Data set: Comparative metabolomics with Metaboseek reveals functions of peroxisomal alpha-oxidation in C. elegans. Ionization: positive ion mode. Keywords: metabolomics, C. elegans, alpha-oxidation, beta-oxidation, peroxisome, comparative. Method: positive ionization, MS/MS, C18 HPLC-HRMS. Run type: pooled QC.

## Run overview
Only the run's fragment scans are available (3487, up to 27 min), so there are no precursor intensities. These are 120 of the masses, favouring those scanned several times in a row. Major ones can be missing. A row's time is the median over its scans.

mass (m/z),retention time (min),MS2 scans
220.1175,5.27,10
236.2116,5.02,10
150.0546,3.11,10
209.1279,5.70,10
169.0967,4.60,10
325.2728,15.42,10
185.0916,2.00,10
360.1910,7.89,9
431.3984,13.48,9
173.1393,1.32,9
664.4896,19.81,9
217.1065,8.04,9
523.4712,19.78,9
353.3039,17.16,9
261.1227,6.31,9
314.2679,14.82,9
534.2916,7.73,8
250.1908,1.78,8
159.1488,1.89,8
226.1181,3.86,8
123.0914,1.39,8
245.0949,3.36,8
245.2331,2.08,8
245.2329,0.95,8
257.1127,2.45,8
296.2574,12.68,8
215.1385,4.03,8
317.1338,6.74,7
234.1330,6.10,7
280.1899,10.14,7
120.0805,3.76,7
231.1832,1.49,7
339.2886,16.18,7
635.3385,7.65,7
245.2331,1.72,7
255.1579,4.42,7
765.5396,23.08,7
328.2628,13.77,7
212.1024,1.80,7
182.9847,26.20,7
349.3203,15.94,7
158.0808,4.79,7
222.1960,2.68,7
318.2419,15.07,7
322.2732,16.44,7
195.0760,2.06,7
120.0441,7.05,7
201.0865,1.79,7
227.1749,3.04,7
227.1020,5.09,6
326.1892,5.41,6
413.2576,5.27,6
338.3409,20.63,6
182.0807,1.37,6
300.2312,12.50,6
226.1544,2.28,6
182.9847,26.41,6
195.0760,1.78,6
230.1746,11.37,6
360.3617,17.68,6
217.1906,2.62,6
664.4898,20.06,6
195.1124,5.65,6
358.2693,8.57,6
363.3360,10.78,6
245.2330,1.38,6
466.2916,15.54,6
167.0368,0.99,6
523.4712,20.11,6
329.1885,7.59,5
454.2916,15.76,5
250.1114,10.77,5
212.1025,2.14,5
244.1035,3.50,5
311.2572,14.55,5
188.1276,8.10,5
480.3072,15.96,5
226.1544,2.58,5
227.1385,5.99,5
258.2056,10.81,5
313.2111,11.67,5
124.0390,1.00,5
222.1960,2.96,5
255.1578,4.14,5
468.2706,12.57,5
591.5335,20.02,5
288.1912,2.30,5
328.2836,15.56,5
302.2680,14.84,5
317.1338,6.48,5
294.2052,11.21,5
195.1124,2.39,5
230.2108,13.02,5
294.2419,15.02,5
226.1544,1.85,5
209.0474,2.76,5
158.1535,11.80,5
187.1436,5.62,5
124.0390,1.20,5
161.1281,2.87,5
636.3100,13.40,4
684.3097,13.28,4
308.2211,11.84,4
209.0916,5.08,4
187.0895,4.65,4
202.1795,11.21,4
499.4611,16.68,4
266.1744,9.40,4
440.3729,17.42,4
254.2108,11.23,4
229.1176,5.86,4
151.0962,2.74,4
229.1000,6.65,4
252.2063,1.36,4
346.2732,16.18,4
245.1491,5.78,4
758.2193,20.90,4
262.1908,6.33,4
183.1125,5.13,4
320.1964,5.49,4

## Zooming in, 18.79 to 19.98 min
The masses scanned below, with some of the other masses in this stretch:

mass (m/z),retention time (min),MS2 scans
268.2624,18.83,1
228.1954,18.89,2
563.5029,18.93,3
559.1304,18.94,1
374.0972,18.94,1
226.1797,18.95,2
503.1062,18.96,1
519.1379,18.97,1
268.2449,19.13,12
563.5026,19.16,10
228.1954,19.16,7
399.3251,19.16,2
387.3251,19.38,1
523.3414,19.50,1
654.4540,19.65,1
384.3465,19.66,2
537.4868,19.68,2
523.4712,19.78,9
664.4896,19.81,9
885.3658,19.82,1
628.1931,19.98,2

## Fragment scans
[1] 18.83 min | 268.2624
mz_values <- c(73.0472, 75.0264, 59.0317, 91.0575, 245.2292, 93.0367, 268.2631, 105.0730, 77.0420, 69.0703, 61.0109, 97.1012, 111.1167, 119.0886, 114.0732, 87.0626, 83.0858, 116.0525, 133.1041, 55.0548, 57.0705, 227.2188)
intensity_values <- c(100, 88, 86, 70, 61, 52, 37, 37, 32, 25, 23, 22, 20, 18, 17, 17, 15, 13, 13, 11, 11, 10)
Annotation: Fragments with one fitting formula: 111.1167 C8H15+, 97.1012 C7H13+, 83.0858 C6H11+.

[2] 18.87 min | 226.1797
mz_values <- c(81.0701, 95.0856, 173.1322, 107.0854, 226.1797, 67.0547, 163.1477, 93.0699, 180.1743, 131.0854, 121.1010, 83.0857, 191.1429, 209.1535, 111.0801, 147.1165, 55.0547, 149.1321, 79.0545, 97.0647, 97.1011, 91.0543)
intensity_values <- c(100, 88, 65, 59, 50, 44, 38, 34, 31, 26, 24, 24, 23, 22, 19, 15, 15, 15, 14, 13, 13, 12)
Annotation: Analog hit: Brassylic acid | O=C(O)CCCCCCCCCCCC(=O)O | [M+H-H2O]+ | delta -0.9840 | +HN -O. Ion formula C13H24NO2+. The formula is firmer than the structure.
Peak assignments:
- 226.1797 = precursor
- 209.1535 = C13H21O2+ (NH3 lost)
- 191.1429 = C13H19O+ (H2O + NH3 lost)
- 180.1743 = C12H22N+ (CH2O2 lost)
- 173.1322 = C13H17+ (2 H2O + NH3 lost)
- 163.1477 = C12H19+ (CH5NO2 lost)
- 149.1321 = C11H17+ (C2H7NO2 lost)
- 147.1165 = C11H15+
- 131.0854 = C10H11+
- 121.1010 = C9H13+ (C4H11NO2 lost)
- 111.0801 = C7H11O+ (C6H13NO lost)
- 107.0854 = C8H11+ (C5H13NO2 lost)
- 97.1011 = C7H13+ (C6H11NO2 lost)
- 97.0647 = C6H9O+ (C7H15NO lost)
- 95.0856 = C7H11+ (C6H13NO2 lost)
- 93.0699 = C7H9+ (C6H15NO2 lost)
- 91.0543 = C7H7+
- 83.0857 = C6H11+ (C7H13NO2 lost)
- 81.0701 = C6H9+ (C7H15NO2 lost)
- 79.0545 = C6H7+ (C7H17NO2 lost)

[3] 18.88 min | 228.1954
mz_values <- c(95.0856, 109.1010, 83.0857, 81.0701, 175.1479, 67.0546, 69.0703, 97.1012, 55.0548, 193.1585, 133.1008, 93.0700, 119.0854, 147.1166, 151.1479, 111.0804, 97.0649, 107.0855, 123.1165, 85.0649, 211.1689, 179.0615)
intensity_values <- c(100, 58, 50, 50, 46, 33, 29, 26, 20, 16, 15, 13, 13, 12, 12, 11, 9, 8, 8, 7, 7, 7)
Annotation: Composition C13H26NO2+; not identified further. Confidence 1.00. Class: Fatty Acyls.
Peak assignments:
- 211.1689 = C13H23O2+ (NH3 lost)
- 193.1585 = C13H21O+ (H2O + NH3 lost)
- 175.1479 = C13H19+ (2 H2O + NH3 lost)
- 151.1479 = C11H19+ (C2H7NO2 lost)
- 147.1166 = C11H15+
- 133.1008 = C10H13+
- 123.1165 = C9H15+ (C4H11NO2 lost)
- 119.0854 = C9H11+
- 111.0804 = C7H11O+ (C6H15NO lost)
- 109.1010 = C8H13+ (C5H13NO2 lost)
- 107.0855 = C8H11+
- 97.1012 = C7H13+ (C6H13NO2 lost)
- 97.0649 = C6H9O+ (C7H17NO lost)
- 95.0856 = C7H11+ (C6H15NO2 lost)
- 93.0700 = C7H9+
- 85.0649 = C5H9O+ (C8H17NO lost)
- 83.0857 = C6H11+ (C7H15NO2 lost)
- 81.0701 = C6H9+ (C7H17NO2 lost)
- 69.0703 = C5H9+ (C8H17NO2 lost)
- 67.0546 = C5H7+ (C8H19NO2 lost)
- 55.0548 = C4H7+ (C9H19NO2 lost)

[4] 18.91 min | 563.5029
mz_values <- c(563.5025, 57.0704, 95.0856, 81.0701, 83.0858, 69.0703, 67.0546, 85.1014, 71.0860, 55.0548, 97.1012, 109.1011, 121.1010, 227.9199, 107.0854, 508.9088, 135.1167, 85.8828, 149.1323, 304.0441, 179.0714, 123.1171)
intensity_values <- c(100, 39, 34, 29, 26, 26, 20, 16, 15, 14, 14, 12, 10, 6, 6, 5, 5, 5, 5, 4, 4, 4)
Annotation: Likely formula C36H68O5 ([M+H-H2O]+, ion C36H67O4+). Confidence 0.94.
Peak assignments:
- 563.5025 = precursor
- 149.1323 = C11H17+
- 135.1167 = C10H15+
- 123.1171 = C9H15+
- 121.1010 = C9H13+
- 109.1011 = C8H13+
- 107.0854 = C8H11+
- 97.1012 = C7H13+
- 95.0856 = C7H11+
- 85.1014 = C6H13+
- 83.0858 = C6H11+
- 81.0701 = C6H9+
- 71.0860 = C5H11+
- 69.0703 = C5H9+
- 67.0546 = C5H7+
- 57.0704 = C4H9+
- 55.0548 = C4H7+

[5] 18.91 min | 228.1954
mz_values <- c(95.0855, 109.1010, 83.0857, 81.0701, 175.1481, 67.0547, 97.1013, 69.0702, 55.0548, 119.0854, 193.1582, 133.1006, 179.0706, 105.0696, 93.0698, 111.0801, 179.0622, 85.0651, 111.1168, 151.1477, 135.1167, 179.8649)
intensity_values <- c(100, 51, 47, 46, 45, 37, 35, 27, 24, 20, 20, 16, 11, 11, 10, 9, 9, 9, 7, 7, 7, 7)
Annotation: Composition C13H26NO2+; not identified further. Confidence 1.00. Class: Fatty Acyls.
Peak assignments:
- 193.1582 = C13H21O+ (H2O + NH3 lost)
- 175.1481 = C13H19+ (2 H2O + NH3 lost)
- 151.1477 = C11H19+ (C2H7NO2 lost)
- 135.1167 = C10H15+
- 133.1006 = C10H13+
- 119.0854 = C9H11+
- 111.1168 = C8H15+ (C5H11NO2 lost)
- 111.0801 = C7H11O+ (C6H15NO lost)
- 109.1010 = C8H13+ (C5H13NO2 lost)
- 105.0696 = C8H9+
- 97.1013 = C7H13+ (C6H13NO2 lost)
- 95.0855 = C7H11+ (C6H15NO2 lost)
- 93.0698 = C7H9+
- 85.0651 = C5H9O+ (C8H17NO lost)
- 83.0857 = C6H11+ (C7H15NO2 lost)
- 81.0701 = C6H9+ (C7H17NO2 lost)
- 69.0702 = C5H9+ (C8H17NO2 lost)
- 67.0547 = C5H7+ (C8H19NO2 lost)
- 55.0548 = C4H7+ (C9H19NO2 lost)

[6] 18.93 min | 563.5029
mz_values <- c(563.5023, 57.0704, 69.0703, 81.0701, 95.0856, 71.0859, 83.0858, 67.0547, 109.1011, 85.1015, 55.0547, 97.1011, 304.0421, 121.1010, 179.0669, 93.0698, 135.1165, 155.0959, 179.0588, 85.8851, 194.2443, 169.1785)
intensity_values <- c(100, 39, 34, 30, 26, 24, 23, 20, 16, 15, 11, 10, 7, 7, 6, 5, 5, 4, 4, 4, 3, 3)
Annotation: Likely formula C36H68O5 ([M+H-H2O]+, ion C36H67O4+). Confidence 0.93. Class: Glycerolipids.
Peak assignments:
- 563.5023 = precursor
- 135.1165 = C10H15+
- 121.1010 = C9H13+
- 109.1011 = C8H13+
- 97.1011 = C7H13+
- 95.0856 = C7H11+
- 93.0698 = C7H9+
- 85.1015 = C6H13+
- 83.0858 = C6H11+
- 81.0701 = C6H9+
- 71.0859 = C5H11+
- 69.0703 = C5H9+
- 67.0547 = C5H7+
- 57.0704 = C4H9+
- 55.0547 = C4H7+

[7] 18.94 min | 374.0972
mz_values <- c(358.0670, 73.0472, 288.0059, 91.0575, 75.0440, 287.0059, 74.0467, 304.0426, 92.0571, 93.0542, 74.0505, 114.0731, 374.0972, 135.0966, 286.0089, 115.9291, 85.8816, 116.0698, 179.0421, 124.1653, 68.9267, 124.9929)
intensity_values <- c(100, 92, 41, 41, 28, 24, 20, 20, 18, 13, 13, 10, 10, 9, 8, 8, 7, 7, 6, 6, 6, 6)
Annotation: Fragments with one fitting formula: 93.0542 C3H9O3+, 75.0440 C3H7O2+.

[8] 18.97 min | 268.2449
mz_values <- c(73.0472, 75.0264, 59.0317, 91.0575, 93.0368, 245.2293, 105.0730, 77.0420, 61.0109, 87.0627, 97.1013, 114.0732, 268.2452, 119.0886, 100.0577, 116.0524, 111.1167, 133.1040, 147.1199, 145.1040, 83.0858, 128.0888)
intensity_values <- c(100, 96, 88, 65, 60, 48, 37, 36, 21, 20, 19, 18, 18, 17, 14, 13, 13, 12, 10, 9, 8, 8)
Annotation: Unknown.

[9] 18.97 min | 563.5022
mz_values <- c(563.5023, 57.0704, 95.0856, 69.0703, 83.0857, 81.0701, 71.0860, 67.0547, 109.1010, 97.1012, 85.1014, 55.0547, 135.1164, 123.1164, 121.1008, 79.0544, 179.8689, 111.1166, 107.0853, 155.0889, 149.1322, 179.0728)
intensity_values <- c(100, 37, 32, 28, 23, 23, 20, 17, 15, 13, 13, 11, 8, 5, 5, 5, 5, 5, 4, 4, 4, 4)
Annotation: Likely formula C36H68O5 ([M+H-H2O]+, ion C36H67O4+). Confidence 0.94. Class: Glycerolipids.
Peak assignments:
- 563.5023 = precursor
- 149.1322 = C11H17+
- 135.1164 = C10H15+
- 123.1164 = C9H15+
- 121.1008 = C9H13+
- 111.1166 = C8H15+
- 109.1010 = C8H13+
- 107.0853 = C8H11+
- 97.1012 = C7H13+
- 95.0856 = C7H11+
- 85.1014 = C6H13+
- 83.0857 = C6H11+
- 81.0701 = C6H9+
- 79.0544 = C6H7+
- 71.0860 = C5H11+
- 69.0703 = C5H9+
- 67.0547 = C5H7+
- 57.0704 = C4H9+
- 55.0547 = C4H7+

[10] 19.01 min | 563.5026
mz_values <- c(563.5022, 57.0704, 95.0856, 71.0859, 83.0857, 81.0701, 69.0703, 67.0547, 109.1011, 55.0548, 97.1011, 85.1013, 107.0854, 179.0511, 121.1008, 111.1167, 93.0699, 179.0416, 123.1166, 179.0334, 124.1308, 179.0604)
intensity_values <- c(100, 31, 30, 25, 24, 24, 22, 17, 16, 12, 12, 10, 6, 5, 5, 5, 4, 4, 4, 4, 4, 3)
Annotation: Likely formula C36H68O5 ([M+H-H2O]+, ion C36H67O4+). Confidence 0.94. Class: Glycerolipids.
Peak assignments:
- 563.5022 = precursor
- 123.1166 = C9H15+
- 121.1008 = C9H13+
- 111.1167 = C8H15+
- 109.1011 = C8H13+
- 107.0854 = C8H11+
- 97.1011 = C7H13+
- 95.0856 = C7H11+
- 93.0699 = C7H9+
- 85.1013 = C6H13+
- 83.0857 = C6H11+
- 81.0701 = C6H9+
- 71.0859 = C5H11+
- 69.0703 = C5H9+
- 67.0547 = C5H7+
- 57.0704 = C4H9+
- 55.0548 = C4H7+

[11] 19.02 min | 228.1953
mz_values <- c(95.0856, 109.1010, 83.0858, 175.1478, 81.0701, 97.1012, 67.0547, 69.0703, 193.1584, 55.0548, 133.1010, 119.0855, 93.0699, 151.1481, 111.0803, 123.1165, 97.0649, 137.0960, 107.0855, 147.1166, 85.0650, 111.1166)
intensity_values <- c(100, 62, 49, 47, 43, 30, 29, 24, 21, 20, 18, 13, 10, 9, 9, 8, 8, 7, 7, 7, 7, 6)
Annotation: Composition C13H26NO2+; not identified further. Confidence 1.00.
Peak assignments:
- 193.1584 = C13H21O+ (H2O + NH3 lost)
- 175.1478 = C13H19+ (2 H2O + NH3 lost)
- 151.1481 = C11H19+ (C2H7NO2 lost)
- 147.1166 = C11H15+
- 133.1010 = C10H13+
- 123.1165 = C9H15+ (C4H11NO2 lost)
- 119.0855 = C9H11+
- 111.1166 = C8H15+ (C5H11NO2 lost)
- 111.0803 = C7H11O+ (C6H15NO lost)
- 109.1010 = C8H13+ (C5H13NO2 lost)
- 107.0855 = C8H11+
- 97.1012 = C7H13+ (C6H13NO2 lost)
- 97.0649 = C6H9O+ (C7H17NO lost)
- 95.0856 = C7H11+ (C6H15NO2 lost)
- 93.0699 = C7H9+
- 85.0650 = C5H9O+ (C8H17NO lost)
- 83.0858 = C6H11+ (C7H15NO2 lost)
- 81.0701 = C6H9+ (C7H17NO2 lost)
- 69.0703 = C5H9+ (C8H17NO2 lost)
- 67.0547 = C5H7+ (C8H19NO2 lost)
- 55.0548 = C4H7+ (C9H19NO2 lost)

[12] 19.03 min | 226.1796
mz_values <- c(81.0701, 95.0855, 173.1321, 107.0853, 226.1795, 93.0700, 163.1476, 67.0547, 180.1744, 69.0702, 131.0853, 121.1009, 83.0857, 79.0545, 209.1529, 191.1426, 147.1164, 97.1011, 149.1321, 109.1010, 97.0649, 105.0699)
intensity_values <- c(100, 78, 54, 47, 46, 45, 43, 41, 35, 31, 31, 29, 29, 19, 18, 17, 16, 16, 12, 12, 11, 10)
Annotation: Level 3: related to the [M+H-H2O]+ ion of Brassylic acid, O=C(O)CCCCCCCCCCCC(=O)O, with +HN -O (-0.9840 Da). That gives C13H24NO2+. The scaffold is a hypothesis.
Peak assignments:
- 226.1795 = precursor
- 209.1529 = C13H21O2+ (NH3 lost)
- 191.1426 = C13H19O+ (H2O + NH3 lost)
- 180.1744 = C12H22N+ (CH2O2 lost)
- 173.1321 = C13H17+ (2 H2O + NH3 lost)
- 163.1476 = C12H19+ (CH5NO2 lost)
- 149.1321 = C11H17+ (C2H7NO2 lost)
- 147.1164 = C11H15+
- 131.0853 = C10H11+
- 121.1009 = C9H13+ (C4H11NO2 lost)
- 109.1010 = C8H13+ (C5H11NO2 lost)
- 107.0853 = C8H11+ (C5H13NO2 lost)
- 105.0699 = C8H9+
- 97.1011 = C7H13+ (C6H11NO2 lost)
- 97.0649 = C6H9O+ (C7H15NO lost)
- 95.0855 = C7H11+ (C6H13NO2 lost)
- 93.0700 = C7H9+ (C6H15NO2 lost)
- 83.0857 = C6H11+ (C7H13NO2 lost)
- 81.0701 = C6H9+ (C7H15NO2 lost)
- 79.0545 = C6H7+ (C7H17NO2 lost)

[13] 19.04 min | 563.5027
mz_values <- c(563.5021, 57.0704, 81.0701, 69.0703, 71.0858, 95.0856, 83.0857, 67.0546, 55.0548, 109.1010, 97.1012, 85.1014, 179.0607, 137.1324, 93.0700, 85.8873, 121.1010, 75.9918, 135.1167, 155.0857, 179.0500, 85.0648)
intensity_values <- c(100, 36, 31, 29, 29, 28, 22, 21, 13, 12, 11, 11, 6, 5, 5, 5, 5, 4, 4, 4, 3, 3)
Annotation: Likely formula C36H68O5 ([M+H-H2O]+, ion C36H67O4+). Confidence 0.94. Class: Glycerolipids.
Peak assignments:
- 563.5021 = precursor
- 155.0857 = C12H11+
- 137.1324 = C10H17+
- 135.1167 = C10H15+
- 121.1010 = C9H13+
- 109.1010 = C8H13+
- 97.1012 = C7H13+
- 95.0856 = C7H11+
- 93.0700 = C7H9+
- 85.1014 = C6H13+
- 85.0648 = C5H9O+
- 83.0857 = C6H11+
- 81.0701 = C6H9+
- 71.0858 = C5H11+
- 69.0703 = C5H9+
- 67.0546 = C5H7+
- 57.0704 = C4H9+
- 55.0548 = C4H7+

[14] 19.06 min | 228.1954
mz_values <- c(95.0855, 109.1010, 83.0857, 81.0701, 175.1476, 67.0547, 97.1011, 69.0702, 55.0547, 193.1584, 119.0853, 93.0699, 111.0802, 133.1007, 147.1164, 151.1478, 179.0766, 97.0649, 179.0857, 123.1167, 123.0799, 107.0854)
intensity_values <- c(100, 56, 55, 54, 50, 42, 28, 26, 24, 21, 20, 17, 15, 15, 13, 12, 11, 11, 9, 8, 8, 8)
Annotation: Composition C13H26NO2+; not identified further. Confidence 1.00.
Peak assignments:
- 193.1584 = C13H21O+ (H2O + NH3 lost)
- 175.1476 = C13H19+ (2 H2O + NH3 lost)
- 151.1478 = C11H19+ (C2H7NO2 lost)
- 147.1164 = C11H15+
- 133.1007 = C10H13+
- 123.1167 = C9H15+ (C4H11NO2 lost)
- 123.0799 = C8H11O+
- 119.0853 = C9H11+
- 111.0802 = C7H11O+ (C6H15NO lost)
- 109.1010 = C8H13+ (C5H13NO2 lost)
- 107.0854 = C8H11+
- 97.1011 = C7H13+ (C6H13NO2 lost)
- 97.0649 = C6H9O+ (C7H17NO lost)
- 95.0855 = C7H11+ (C6H15NO2 lost)
- 93.0699 = C7H9+
- 83.0857 = C6H11+ (C7H15NO2 lost)
- 81.0701 = C6H9+ (C7H17NO2 lost)
- 69.0702 = C5H9+ (C8H17NO2 lost)
- 67.0547 = C5H7+ (C8H19NO2 lost)
- 55.0547 = C4H7+ (C9H19NO2 lost)

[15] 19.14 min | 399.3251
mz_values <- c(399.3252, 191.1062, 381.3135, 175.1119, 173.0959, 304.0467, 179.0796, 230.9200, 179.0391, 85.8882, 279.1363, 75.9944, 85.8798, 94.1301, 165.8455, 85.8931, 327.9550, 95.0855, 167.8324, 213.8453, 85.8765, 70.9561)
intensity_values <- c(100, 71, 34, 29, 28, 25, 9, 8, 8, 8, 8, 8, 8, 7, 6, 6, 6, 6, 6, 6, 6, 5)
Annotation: Composition C27H43O2+; not identified further. Confidence 0.96. Class: Steroids and steroid derivatives.
Possible structures for C27H42O2 [M+H]+ (probability):
- CC1=C(C=CC2=CCCC3(C)C2CCC3C(C)CCCC(C)C)CC(O)CC1=O, p=0.15
- CC(C)CCCC(C)C1CCC2C3=C(CCC21C)C1(C)CCC(=O)C2OC21CC3, p=0.06
- other, p=0.79
Peak assignments:
- 399.3252 = precursor
- 381.3135 = C27H41O+ (H2O lost)
- 191.1062 = C12H15O2+
- 175.1119 = C12H15O+
- 173.0959 = C12H13O+
- 95.0855 = C7H11+

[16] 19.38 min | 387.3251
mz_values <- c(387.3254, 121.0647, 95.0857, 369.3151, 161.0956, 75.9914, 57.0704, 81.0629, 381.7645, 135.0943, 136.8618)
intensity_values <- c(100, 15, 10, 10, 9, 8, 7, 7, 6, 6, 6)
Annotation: Likely formula C26H42O2 ([M+H]+, ion C26H43O2+). Confidence 0.82.
Possible structures for C26H42O2 [M+H]+ (probability):
- 1-Phenyl-1,3-eicosanedione, CCCCCCCCCCCCCCCCCC(=O)CC(=O)c1ccccc1, p=0.46
- CC(C)CCCC(C)C1CCC2CCC(=CC=C3CC(O)CCC3=O)CC21C, p=0.13
- 1-hydroxy-1-phenylicos-1-en-3-one, CCCCCCCCCCCCCCCCCC(=O)C=C(O)c1ccccc1, p=0.08
- other, p=0.33
Peak assignments:
- 387.3254 = precursor
- 369.3151 = C26H41O+ (H2O lost)
- 161.0956 = C11H13O+
- 121.0647 = C8H9O+
- 95.0857 = C7H11+
- 57.0704 = C4H9+

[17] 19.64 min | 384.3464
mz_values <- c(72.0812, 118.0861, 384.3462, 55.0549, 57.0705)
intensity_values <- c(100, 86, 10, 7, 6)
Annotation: Composition C23H46NO3+; not identified further. Confidence 1.00. Class: Carboxylic acids and derivatives.
Possible structures for C23H45NO3 [M+H]+ (probability):
- 2-(octadecanoylamino)pentanoic acid, CCCCCCCCCCCCCCCCCC(=O)NC(CCC)C(=O)O, p=0.07
- N-Stearoyl valine, CCCCCCCCCCCCCCCCCC(=O)NC(C(=O)O)C(C)C, p=0.04
- other, p=0.89
Peak assignments:
- 384.3462 = precursor
- 118.0861 = C5H12NO2+
- 72.0812 = C4H10N+
- 57.0705 = C4H9+
- 55.0549 = C4H7+

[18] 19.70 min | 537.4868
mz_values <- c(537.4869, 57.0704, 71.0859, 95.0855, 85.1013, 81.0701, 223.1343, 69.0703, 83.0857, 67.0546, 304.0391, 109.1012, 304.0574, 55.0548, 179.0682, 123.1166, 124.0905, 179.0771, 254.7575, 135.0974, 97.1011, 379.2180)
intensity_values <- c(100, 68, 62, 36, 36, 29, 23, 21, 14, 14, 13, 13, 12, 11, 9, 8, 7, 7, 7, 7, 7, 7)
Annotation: Ion formula probably C34H65O4+.
Peak assignments:
- 537.4869 = precursor
- 123.1166 = C9H15+
- 109.1012 = C8H13+
- 97.1011 = C7H13+
- 95.0855 = C7H11+
- 85.1013 = C6H13+
- 83.0857 = C6H11+
- 81.0701 = C6H9+
- 71.0859 = C5H11+
- 69.0703 = C5H9+
- 67.0546 = C5H7+
- 57.0704 = C4H9+
- 55.0548 = C4H7+

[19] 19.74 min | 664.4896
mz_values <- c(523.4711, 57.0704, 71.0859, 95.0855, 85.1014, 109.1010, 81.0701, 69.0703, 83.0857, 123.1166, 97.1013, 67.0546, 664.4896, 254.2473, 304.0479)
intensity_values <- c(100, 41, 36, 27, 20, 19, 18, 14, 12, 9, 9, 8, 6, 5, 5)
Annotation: Fragments are those of a phosphatidylethanolamine. Mass fits PE 30:0, C35H70NO8P, as [M+H]+.
Peak assignments:
- 664.4896 = precursor
- 523.4711 = C33H63O4+ (C2H8NO4P lost)
- 254.2473 = C16H32NO+
- 123.1166 = C9H15+
- 109.1010 = C8H13+
- 97.1013 = C7H13+
- 95.0855 = C7H11+
- 85.1014 = C6H13+
- 83.0857 = C6H11+
- 81.0701 = C6H9+
- 71.0859 = C5H11+
- 69.0703 = C5H9+
- 67.0546 = C5H7+
- 57.0704 = C4H9+

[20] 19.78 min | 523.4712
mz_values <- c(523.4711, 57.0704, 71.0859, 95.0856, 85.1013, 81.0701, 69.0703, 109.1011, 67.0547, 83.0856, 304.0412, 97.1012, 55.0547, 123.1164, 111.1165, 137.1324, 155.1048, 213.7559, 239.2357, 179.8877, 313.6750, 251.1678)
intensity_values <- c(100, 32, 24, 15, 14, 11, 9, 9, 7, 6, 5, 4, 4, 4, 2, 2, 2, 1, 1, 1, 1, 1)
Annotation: Likely formula C33H64O5 ([M+H-H2O]+, ion C33H63O4+). Confidence 0.94. Class: Glycerolipids.
Peak assignments:
- 523.4711 = precursor
- 239.2357 = C16H31O+
- 137.1324 = C10H17+
- 123.1164 = C9H15+
- 111.1165 = C8H15+
- 109.1011 = C8H13+
- 97.1012 = C7H13+
- 95.0856 = C7H11+
- 85.1013 = C6H13+
- 83.0856 = C6H11+
- 81.0701 = C6H9+
- 71.0859 = C5H11+
- 69.0703 = C5H9+
- 67.0547 = C5H7+
- 57.0704 = C4H9+
- 55.0547 = C4H7+

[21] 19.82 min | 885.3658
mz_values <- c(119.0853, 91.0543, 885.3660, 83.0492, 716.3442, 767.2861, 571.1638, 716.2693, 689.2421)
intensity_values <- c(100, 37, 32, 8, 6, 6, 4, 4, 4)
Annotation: Fragments with one fitting formula: 119.0853 C9H11+, 91.0543 C7H7+, 83.0492 C5H7O+. Commonly read as 91.0543 (benzyl or tropylium), though other structures fit.

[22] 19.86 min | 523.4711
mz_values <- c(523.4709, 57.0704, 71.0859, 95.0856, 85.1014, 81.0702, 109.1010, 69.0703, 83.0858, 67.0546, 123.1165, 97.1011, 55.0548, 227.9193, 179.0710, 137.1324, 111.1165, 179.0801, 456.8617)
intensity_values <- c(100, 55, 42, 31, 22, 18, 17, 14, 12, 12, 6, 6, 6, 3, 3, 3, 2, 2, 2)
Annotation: Likely formula C33H64O5 ([M+H-H2O]+, ion C33H63O4+). Confidence 0.94. Class: Glycerolipids.
Peak assignments:
- 523.4709 = precursor
- 137.1324 = C10H17+
- 123.1165 = C9H15+
- 111.1165 = C8H15+
- 109.1010 = C8H13+
- 97.1011 = C7H13+
- 95.0856 = C7H11+
- 85.1014 = C6H13+
- 83.0858 = C6H11+
- 81.0702 = C6H9+
- 71.0859 = C5H11+
- 69.0703 = C5H9+
- 67.0546 = C5H7+
- 57.0704 = C4H9+
- 55.0548 = C4H7+

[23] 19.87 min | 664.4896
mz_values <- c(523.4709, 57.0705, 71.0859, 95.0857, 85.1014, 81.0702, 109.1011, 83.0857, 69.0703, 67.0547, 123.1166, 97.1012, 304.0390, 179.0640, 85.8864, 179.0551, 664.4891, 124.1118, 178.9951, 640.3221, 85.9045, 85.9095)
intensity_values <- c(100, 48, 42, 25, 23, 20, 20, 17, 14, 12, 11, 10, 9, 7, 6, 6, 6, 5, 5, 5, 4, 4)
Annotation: Fragments are those of a phosphatidylethanolamine. Mass fits PE 30:0, C35H70NO8P, as [M+H]+.
Peak assignments:
- 664.4891 = precursor
- 523.4709 = C33H63O4+ (C2H8NO4P lost)
- 124.1118 = C8H14N+
- 123.1166 = C9H15+
- 109.1011 = C8H13+
- 97.1012 = C7H13+
- 95.0857 = C7H11+
- 85.1014 = C6H13+
- 83.0857 = C6H11+
- 81.0702 = C6H9+
- 71.0859 = C5H11+
- 69.0703 = C5H9+
- 67.0547 = C5H7+
- 57.0705 = C4H9+

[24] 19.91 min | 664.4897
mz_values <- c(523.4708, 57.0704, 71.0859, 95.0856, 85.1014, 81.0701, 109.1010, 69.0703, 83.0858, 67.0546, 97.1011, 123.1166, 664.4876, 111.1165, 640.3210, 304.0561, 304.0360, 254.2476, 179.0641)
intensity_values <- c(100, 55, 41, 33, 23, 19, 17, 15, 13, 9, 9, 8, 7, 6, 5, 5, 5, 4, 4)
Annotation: [M+H]+ of PE 30:0, C35H70NO8P (rule-based lipid annotation).
Peak assignments:
- 664.4876 = precursor
- 523.4708 = C33H63O4+ (C2H8NO4P lost)
- 254.2476 = C16H32NO+
- 123.1166 = C9H15+
- 111.1165 = C8H15+
- 109.1010 = C8H13+
- 97.1011 = C7H13+
- 95.0856 = C7H11+
- 85.1014 = C6H13+
- 83.0858 = C6H11+
- 81.0701 = C6H9+
- 71.0859 = C5H11+
- 69.0703 = C5H9+
- 67.0546 = C5H7+
- 57.0704 = C4H9+

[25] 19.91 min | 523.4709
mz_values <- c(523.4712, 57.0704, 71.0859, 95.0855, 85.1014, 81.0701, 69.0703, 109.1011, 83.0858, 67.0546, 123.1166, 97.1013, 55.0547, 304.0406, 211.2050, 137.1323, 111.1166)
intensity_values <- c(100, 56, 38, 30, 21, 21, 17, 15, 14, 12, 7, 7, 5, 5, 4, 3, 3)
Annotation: Likely formula C33H64O5 ([M+H-H2O]+, ion C33H63O4+). Confidence 0.94. Class: Glycerolipids.
Peak assignments:
- 523.4712 = precursor
- 211.2050 = C14H27O+
- 137.1323 = C10H17+
- 123.1166 = C9H15+
- 111.1166 = C8H15+
- 109.1011 = C8H13+
- 97.1013 = C7H13+
- 95.0855 = C7H11+
- 85.1014 = C6H13+
- 83.0858 = C6H11+
- 81.0701 = C6H9+
- 71.0859 = C5H11+
- 69.0703 = C5H9+
- 67.0546 = C5H7+
- 57.0704 = C4H9+
- 55.0547 = C4H7+

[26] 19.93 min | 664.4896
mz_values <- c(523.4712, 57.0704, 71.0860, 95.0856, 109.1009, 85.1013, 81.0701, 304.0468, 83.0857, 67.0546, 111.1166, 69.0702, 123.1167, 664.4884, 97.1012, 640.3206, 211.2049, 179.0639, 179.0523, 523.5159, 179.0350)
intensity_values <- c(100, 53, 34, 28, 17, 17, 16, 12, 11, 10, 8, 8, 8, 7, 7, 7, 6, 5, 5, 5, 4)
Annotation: Fragments are those of a phosphatidylethanolamine. Mass fits PE 30:0, C35H70NO8P, as [M+H]+.
Peak assignments:
- 664.4884 = precursor
- 523.4712 = C33H63O4+ (C2H8NO4P lost)
- 211.2049 = C14H27O+
- 123.1167 = C9H15+
- 111.1166 = C8H15+
- 109.1009 = C8H13+
- 97.1012 = C7H13+
- 95.0856 = C7H11+
- 85.1013 = C6H13+
- 83.0857 = C6H11+
- 81.0701 = C6H9+
- 71.0860 = C5H11+
- 69.0702 = C5H9+
- 67.0546 = C5H7+
- 57.0704 = C4H9+

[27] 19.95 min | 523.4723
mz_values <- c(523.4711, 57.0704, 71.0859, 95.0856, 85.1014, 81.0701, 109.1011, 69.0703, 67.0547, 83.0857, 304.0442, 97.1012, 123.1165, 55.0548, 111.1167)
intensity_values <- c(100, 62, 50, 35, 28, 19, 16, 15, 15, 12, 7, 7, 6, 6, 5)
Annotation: Likely formula C33H64O5 ([M+H-H2O]+, ion C33H63O4+). Confidence 0.94. Class: Glycerolipids.
Peak assignments:
- 523.4711 = precursor
- 123.1165 = C9H15+
- 111.1167 = C8H15+
- 109.1011 = C8H13+
- 97.1012 = C7H13+
- 95.0856 = C7H11+
- 85.1014 = C6H13+
- 83.0857 = C6H11+
- 81.0701 = C6H9+
- 71.0859 = C5H11+
- 69.0703 = C5H9+
- 67.0547 = C5H7+
- 57.0704 = C4H9+
- 55.0548 = C4H7+

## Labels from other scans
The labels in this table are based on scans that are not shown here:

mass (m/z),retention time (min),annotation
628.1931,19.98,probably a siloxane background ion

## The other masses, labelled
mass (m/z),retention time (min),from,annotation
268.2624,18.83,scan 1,unassigned
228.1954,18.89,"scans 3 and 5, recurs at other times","C13H26NO2+ (perhaps background, or a peak's tail)"
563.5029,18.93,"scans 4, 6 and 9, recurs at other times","probably C36H68O5 [M+H-H2O]+ (perhaps background, or a peak's tail)"
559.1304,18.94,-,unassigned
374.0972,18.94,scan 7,unassigned
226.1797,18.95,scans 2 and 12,C13H24NO2+
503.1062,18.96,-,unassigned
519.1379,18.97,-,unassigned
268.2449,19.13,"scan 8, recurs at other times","unassigned (perhaps background, or a peak's tail)"
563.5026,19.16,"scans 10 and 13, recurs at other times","probably C36H68O5 [M+H-H2O]+ (perhaps background, or a peak's tail)"
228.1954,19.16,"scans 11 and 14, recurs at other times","C13H26NO2+ (perhaps background, or a peak's tail)"
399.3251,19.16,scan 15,C27H43O2+
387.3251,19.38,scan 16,probably C26H42O2 [M+H]+
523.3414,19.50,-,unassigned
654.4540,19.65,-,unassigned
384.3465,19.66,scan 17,C23H46NO3+
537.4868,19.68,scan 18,tentatively C34H65O4+
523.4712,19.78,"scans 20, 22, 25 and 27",probably C33H64O5 [M+H-H2O]+
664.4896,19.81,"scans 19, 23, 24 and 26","PE 30:0, C35H70NO8P [M+H]+"
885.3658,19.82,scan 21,unassigned